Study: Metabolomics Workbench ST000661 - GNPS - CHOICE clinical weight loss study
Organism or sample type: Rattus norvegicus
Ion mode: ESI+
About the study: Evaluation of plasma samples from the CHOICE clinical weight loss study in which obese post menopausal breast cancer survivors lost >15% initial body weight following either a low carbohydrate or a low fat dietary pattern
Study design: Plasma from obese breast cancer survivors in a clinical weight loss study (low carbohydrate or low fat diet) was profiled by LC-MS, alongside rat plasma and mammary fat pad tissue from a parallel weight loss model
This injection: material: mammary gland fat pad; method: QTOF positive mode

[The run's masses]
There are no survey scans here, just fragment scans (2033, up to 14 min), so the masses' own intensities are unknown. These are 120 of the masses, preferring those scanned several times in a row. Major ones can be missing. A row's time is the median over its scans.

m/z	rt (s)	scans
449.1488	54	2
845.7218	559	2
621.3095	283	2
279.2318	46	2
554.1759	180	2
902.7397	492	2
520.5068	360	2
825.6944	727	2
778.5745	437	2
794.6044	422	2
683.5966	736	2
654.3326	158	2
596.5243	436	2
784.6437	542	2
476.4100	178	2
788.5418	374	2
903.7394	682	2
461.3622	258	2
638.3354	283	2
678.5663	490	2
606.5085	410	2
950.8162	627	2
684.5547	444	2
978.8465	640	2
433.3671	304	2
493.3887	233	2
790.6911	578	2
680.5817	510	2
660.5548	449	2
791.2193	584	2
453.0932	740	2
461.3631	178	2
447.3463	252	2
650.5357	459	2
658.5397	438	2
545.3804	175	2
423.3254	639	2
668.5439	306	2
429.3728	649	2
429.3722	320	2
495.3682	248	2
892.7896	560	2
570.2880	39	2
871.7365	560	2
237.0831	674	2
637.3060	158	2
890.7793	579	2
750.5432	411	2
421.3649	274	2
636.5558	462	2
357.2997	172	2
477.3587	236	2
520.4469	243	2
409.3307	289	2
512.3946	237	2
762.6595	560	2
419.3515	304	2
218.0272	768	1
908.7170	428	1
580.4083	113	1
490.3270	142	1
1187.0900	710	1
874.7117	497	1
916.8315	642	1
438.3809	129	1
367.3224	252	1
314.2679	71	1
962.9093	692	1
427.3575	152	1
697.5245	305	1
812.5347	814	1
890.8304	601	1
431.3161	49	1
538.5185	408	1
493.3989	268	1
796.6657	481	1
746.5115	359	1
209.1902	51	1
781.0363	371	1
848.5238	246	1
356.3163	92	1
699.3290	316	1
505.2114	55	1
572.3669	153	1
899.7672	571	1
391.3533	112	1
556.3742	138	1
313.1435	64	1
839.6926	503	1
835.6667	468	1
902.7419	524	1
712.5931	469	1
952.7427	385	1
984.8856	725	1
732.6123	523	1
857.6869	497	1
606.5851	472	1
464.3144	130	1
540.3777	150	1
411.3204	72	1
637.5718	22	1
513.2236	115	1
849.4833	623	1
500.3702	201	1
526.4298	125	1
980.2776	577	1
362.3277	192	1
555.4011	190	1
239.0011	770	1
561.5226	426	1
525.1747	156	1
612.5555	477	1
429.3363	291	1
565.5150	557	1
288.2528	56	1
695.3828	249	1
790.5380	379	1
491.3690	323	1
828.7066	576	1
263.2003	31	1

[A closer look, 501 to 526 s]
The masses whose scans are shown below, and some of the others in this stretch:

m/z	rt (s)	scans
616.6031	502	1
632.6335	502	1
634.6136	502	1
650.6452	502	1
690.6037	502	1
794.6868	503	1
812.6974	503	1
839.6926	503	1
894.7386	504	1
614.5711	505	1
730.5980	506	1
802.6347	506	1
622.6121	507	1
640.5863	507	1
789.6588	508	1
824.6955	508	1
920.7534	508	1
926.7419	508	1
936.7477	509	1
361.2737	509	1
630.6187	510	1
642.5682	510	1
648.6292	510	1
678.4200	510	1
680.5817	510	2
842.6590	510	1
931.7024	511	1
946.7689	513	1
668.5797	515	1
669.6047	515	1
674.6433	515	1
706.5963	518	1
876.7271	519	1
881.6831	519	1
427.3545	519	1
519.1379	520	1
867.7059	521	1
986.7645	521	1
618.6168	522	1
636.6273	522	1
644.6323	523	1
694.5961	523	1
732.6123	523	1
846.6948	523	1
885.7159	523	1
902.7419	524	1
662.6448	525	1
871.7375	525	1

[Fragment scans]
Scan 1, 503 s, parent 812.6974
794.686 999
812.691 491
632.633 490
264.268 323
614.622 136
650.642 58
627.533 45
hexosylceramide; HexCer 18:1;O2/24:0; C48H93NO8; [M+H]+.
Peak assignments:
  264.268 C18H34N+
  614.622 C42H80NO+
  632.633 C42H82NO2+
  794.686 C48H92NO7+
  812.691 C48H94NO8+ precursor

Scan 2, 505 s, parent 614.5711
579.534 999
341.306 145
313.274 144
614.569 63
Ion formula probably C37H76NO5+.
Peak assignments:
  313.274 C19H37O3+
  341.306 C21H41O3+
  579.534 C37H71O4+
  614.569 C37H76NO5+ precursor

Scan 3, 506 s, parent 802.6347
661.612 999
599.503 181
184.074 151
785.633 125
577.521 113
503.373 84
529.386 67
Ion formula C45H89NO8P+; adduct and structure open. Likely class: Glycerophospholipids.
Peak assignments:
  184.074 C5H15NO4P+
  529.386 C26H58O8P+
  577.521 C37H69O4+
  661.612 C43H81O4+

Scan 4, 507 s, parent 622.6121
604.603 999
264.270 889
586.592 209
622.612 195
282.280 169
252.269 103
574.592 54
[M+H]+ of Cer 18:1;O2/22:0, C40H79NO3 (rule-based lipid annotation).
Peak assignments:
  252.269 C17H34N+
  264.270 C18H34N+
  282.280 C18H36NO+
  574.592 C39H76NO+
  586.592 C40H76NO+
  604.603 C40H78NO2+
  622.612 C40H80NO3+ precursor

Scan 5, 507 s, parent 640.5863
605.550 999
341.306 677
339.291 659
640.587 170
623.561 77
diacylglycerol; DG 18:0_18:1; C39H74O5; [M+NH4]+. Chain lengths come from the fragments; sn-positions and double-bond positions are open.
Peak assignments:
  339.291 C21H39O3+
  341.306 C21H41O3+
  605.550 C39H73O4+
  623.561 C39H75O5+
  640.587 C39H78NO5+ precursor

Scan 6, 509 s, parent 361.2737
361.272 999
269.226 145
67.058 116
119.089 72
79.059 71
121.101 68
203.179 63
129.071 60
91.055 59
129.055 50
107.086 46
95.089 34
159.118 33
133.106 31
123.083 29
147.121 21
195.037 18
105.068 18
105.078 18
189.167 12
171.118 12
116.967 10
Ion formula C23H37O3+; adduct and structure open. Possibly formed in the source.
Peak assignments:
  91.055 C7H7+
  107.086 C8H11+
  121.101 C9H13+
  129.055 C6H9O3+
  129.071 C10H9+
  171.118 C13H15+
  203.179 C15H23+
  269.226 C20H29+
  361.272 C23H37O3+ precursor

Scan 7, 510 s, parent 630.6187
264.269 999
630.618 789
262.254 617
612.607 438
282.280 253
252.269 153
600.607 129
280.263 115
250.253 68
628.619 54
Ion formula C42H80NO2+; adduct and structure open. Likely class: Sphingolipids.
Peak assignments:
  250.253 C17H32N+
  252.269 C17H34N+
  262.254 C18H32N+
  264.269 C18H34N+
  280.263 C18H34NO+
  282.280 C18H36NO+
  600.607 C41H78NO+
  612.607 C42H78NO+
  630.618 C42H80NO2+ precursor

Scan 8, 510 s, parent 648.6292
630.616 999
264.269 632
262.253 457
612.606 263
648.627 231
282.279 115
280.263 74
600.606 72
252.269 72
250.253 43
Cer 42:2;O2, C42H81NO3, [M+H]+; ceramide by its class-specific fragments. Only the total of carbons and double bonds is known.
Peak assignments:
  250.253 C17H32N+
  252.269 C17H34N+
  262.253 C18H32N+
  264.269 C18H34N+
  280.263 C18H34NO+
  282.279 C18H36NO+
  600.606 C41H78NO+
  612.606 C42H78NO+
  630.616 C42H80NO2+
  648.627 C42H82NO3+ precursor

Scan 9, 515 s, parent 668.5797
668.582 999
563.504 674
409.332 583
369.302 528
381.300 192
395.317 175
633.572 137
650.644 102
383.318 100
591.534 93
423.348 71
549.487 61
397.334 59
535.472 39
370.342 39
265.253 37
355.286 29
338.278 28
Ion formula C40H78NO6+; adduct and structure open. Likely class: Glycerolipids.
Peak assignments:
  265.253 C18H33O+
  355.286 C21H39O4+
  369.302 C22H41O4+
  381.300 C23H41O4+
  383.318 C23H43O4+
  395.317 C24H43O4+
  397.334 C24H45O4+
  409.332 C25H45O4+
  423.348 C26H47O4+
  535.472 C34H63O4+
  549.487 C35H65O4+
  563.504 C36H67O4+
  591.534 C38H71O4+
  633.572 C40H75NO4+•
  668.582 C40H78NO6+ precursor

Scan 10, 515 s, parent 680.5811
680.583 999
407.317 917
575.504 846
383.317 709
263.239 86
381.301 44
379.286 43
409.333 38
Ion C41H78NO6+, likely [M+NH4]+ of C41H74O6; structure open. Likely class: Glycerolipids.
Peak assignments:
  263.239 C18H31O+
  379.286 C23H39O4+
  381.301 C23H41O4+
  383.317 C23H43O4+
  407.317 C25H43O4+
  409.333 C25H45O4+
  575.504 C37H67O4+
  680.583 C41H78NO6+ precursor

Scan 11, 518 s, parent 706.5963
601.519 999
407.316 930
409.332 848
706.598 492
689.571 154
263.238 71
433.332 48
Ion C43H80NO6+, likely [M+NH4]+ of C43H76O6; structure open. Likely class: Glycerolipids.
Peak assignments:
  263.238 C18H31O+
  407.316 C25H43O4+
  409.332 C25H45O4+
  433.332 C27H45O4+
  601.519 C39H69O4+
  689.571 C43H77O6+
  706.598 C43H80NO6+ precursor

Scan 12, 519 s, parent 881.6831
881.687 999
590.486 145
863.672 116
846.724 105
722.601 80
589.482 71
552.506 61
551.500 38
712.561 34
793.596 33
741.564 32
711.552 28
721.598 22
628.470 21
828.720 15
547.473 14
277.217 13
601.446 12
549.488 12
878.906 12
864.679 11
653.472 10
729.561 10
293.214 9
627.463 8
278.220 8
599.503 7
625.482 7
Ion formula probably C53H94NaO8+. Likely class: Glycerolipids. Another ion of the same compound would help confirm this.
Peak assignments:
  277.217 C18H29O2+
  551.500 C33H68NaO4+
  711.552 C43H76NaO6+
  793.596 C48H82NaO7+
  863.672 C53H92NaO7+
  881.687 C53H94NaO8+ precursor

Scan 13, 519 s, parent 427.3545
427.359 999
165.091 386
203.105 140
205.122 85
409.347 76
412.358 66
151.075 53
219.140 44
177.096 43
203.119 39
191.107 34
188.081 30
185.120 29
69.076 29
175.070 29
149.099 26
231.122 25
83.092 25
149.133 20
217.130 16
Ion formula probably C29H47O2+. Likely class: Prenol lipids.
Peak assignments:
  149.133 C11H17+
  151.075 C9H11O2+
  165.091 C10H13O2+
  191.107 C12H15O2+
  205.122 C13H17O2+
  219.140 C14H19O2+
  409.347 C29H45O+
  427.359 C29H47O2+ precursor

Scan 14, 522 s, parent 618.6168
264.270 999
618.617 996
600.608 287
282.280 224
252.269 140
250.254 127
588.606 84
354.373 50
Ion formula C41H80NO2+; adduct and structure open. Likely class: Sphingolipids.
Peak assignments:
  250.254 C17H32N+
  252.269 C17H34N+
  264.270 C18H34N+
  282.280 C18H36NO+
  354.373 C23H48NO+
  588.606 C40H78NO+
  600.608 C41H78NO+
  618.617 C41H80NO2+ precursor

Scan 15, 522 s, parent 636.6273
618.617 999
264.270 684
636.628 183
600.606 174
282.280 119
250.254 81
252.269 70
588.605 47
Lipid: Cer 18:1;O2/23:0 (C41H81NO3, [M+H]+).
Peak assignments:
  250.254 C17H32N+
  252.269 C17H34N+
  264.270 C18H34N+
  282.280 C18H36NO+
  600.606 C41H78NO+
  618.617 C41H80NO2+
  636.628 C41H82NO3+ precursor

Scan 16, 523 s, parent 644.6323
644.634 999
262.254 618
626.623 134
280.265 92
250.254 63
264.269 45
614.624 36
Ion formula C43H82NO2+; adduct and structure open.
Peak assignments:
  250.254 C17H32N+
  262.254 C18H32N+
  264.269 C18H34N+
  280.265 C18H34NO+
  614.624 C42H80NO+
  626.623 C43H80NO+
  644.634 C43H82NO2+ precursor

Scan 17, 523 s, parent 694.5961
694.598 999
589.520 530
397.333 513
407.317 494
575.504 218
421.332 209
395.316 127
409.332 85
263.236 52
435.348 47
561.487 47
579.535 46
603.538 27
[M+NH4]+ of TG 39:2, C42H76O6 (rule-based lipid annotation).
Peak assignments:
  263.236 C18H31O+
  395.316 C24H43O4+
  397.333 C24H45O4+
  407.317 C25H43O4+
  409.332 C25H45O4+
  421.332 C26H45O4+
  435.348 C27H47O4+
  561.487 C36H65O4+
  575.504 C37H67O4+
  579.535 C37H71O4+
  589.520 C38H69O4+
  603.538 C39H71O4+
  694.598 C42H80NO6+ precursor

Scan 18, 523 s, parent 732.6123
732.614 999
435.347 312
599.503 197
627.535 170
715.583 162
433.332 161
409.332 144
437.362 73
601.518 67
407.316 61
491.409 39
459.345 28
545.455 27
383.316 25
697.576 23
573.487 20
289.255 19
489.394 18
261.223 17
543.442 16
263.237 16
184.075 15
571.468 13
Level 3: TG 42:4 | C45H78O6 | [M+NH4]+.
Peak assignments:
  261.223 C18H29O+
  263.237 C18H31O+
  289.255 C20H33O+
  383.316 C23H43O4+
  407.316 C25H43O4+
  409.332 C25H45O4+
  433.332 C27H45O4+
  435.347 C27H47O4+
  437.362 C27H49O4+
  489.394 C31H53O4+
  491.409 C31H55O4+
  543.442 C35H59O4+
  545.455 C35H61O4+
  573.487 C37H65O4+
  599.503 C39H67O4+
  601.518 C39H69O4+
  627.535 C41H71O4+
  697.576 C45H77O5+
  732.614 C45H82NO6+ precursor

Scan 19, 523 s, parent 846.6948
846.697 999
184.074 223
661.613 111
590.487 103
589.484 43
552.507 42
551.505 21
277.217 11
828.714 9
phosphatidylcholine; PC 40:0; C48H96NO8P; [M+H]+. Only the total of carbons and double bonds is known.
Peak assignments:
  184.074 C5H15NO4P+
  277.217 C18H29O2+
  551.505 C35H67O4+
  661.613 C43H81O4+
  846.697 C48H97NO8P+ precursor

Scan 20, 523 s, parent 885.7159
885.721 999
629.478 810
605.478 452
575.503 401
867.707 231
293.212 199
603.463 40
Ion formula probably C55H97O8+.
Peak assignments:
  293.212 C18H29O3+
  575.503 C37H67O4+
  603.463 C37H63O6+
  605.478 C37H65O6+
  629.478 C39H65O6+
  867.707 C55H95O7+
  885.721 C55H97O8+ precursor

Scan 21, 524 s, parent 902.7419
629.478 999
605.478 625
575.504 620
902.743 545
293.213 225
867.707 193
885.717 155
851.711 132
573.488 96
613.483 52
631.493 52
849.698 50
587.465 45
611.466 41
Ion formula probably C55H100NO8+.
Peak assignments:
  293.213 C18H29O3+
  573.488 C37H65O4+
  575.504 C37H67O4+
  587.465 C37H63O5+
  605.478 C37H65O6+
  613.483 C39H65O5+
  629.478 C39H65O6+
  631.493 C39H67O6+
  849.698 C55H93O6+
  867.707 C55H95O7+
  885.717 C55H97O8+
  902.743 C55H100NO8+ precursor

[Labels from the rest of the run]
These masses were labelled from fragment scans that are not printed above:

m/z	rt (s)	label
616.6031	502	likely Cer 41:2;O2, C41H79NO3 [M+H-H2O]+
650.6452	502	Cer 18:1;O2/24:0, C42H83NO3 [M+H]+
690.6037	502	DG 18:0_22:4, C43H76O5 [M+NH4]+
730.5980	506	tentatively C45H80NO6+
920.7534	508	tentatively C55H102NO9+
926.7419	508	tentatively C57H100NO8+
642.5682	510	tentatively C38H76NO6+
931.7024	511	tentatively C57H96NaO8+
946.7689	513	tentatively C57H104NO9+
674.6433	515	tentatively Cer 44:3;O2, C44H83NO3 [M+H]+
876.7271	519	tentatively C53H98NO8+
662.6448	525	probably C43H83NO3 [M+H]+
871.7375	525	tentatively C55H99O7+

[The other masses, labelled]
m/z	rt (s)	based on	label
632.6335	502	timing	probably [M+H-H2O]+ of the molecule that gives 650.6452 (Cer 18:1;O2/24:0)
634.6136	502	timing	probably [M+H]+ of the molecule that gives 616.6031 (likely Cer 41:2;O2)
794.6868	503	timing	probably [M+H-H2O]+ of the molecule that gives 812.6974 (HexCer 18:1;O2/24:0)
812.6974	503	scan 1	HexCer 18:1;O2/24:0, C48H93NO8 [M+H]+
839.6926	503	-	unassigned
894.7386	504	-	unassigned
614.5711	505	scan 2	tentatively C37H76NO5+
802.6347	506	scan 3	C45H89NO8P+
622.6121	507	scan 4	Cer 18:1;O2/22:0, C40H79NO3 [M+H]+
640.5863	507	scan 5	DG 18:0_18:1, C39H74O5 [M+NH4]+
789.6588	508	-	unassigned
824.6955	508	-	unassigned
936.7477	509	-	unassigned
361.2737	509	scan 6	C23H37O3+
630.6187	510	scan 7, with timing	probably [M+H-H2O]+ of the molecule that gives 648.6292 (Cer 42:2;O2)
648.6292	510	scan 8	Cer 42:2;O2, C42H81NO3 [M+H]+
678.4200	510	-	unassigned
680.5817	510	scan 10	probably C41H74O6 [M+NH4]+
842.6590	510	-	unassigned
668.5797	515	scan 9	C40H78NO6+
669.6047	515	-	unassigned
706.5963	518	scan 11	probably C43H76O6 [M+NH4]+
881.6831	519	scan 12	tentatively C53H94NaO8+
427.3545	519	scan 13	tentatively C29H47O2+
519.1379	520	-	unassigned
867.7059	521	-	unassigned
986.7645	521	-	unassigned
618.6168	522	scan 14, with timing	probably [M+H-H2O]+ of the molecule that gives 636.6273 (Cer 18:1;O2/23:0)
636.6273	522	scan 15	Cer 18:1;O2/23:0, C41H81NO3 [M+H]+
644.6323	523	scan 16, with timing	probably [M+H-H2O]+ of the molecule that gives 662.6448 (C43H83NO3)
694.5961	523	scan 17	TG 39:2, C42H76O6 [M+NH4]+
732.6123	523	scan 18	TG 42:4, C45H78O6 [M+NH4]+
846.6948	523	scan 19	PC 40:0, C48H96NO8P [M+H]+
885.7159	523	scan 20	tentatively C55H97O8+
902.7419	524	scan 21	tentatively C55H100NO8+

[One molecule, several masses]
- At 502 s, 2 masses probably come from one molecule, likely Cer 41:2;O2 (C41H79NO3): 616.6031 [M+H-H2O]+ and 634.6136 [M+H]+.
- At 502 s, 2 masses probably come from one molecule, Cer 18:1;O2/24:0 (C42H83NO3): 650.6452 [M+H]+ and 632.6335 [M+H-H2O]+.
- At 503 s, 2 masses probably come from one molecule, HexCer 18:1;O2/24:0 (C48H93NO8): 812.6974 [M+H]+ and 794.6868 [M+H-H2O]+.
- At 510 s, 2 masses probably come from one molecule, Cer 42:2;O2 (C42H81NO3): 648.6292 [M+H]+ and 630.6187 [M+H-H2O]+.
- At 522 s, 2 masses probably come from one molecule, Cer 18:1;O2/23:0 (C41H81NO3): 636.6273 [M+H]+ and 618.6168 [M+H-H2O]+.
- At 525 s, 2 masses probably come from one molecule, C43H83NO3: 662.6448 [M+H]+ and 644.6323 [M+H-H2O]+.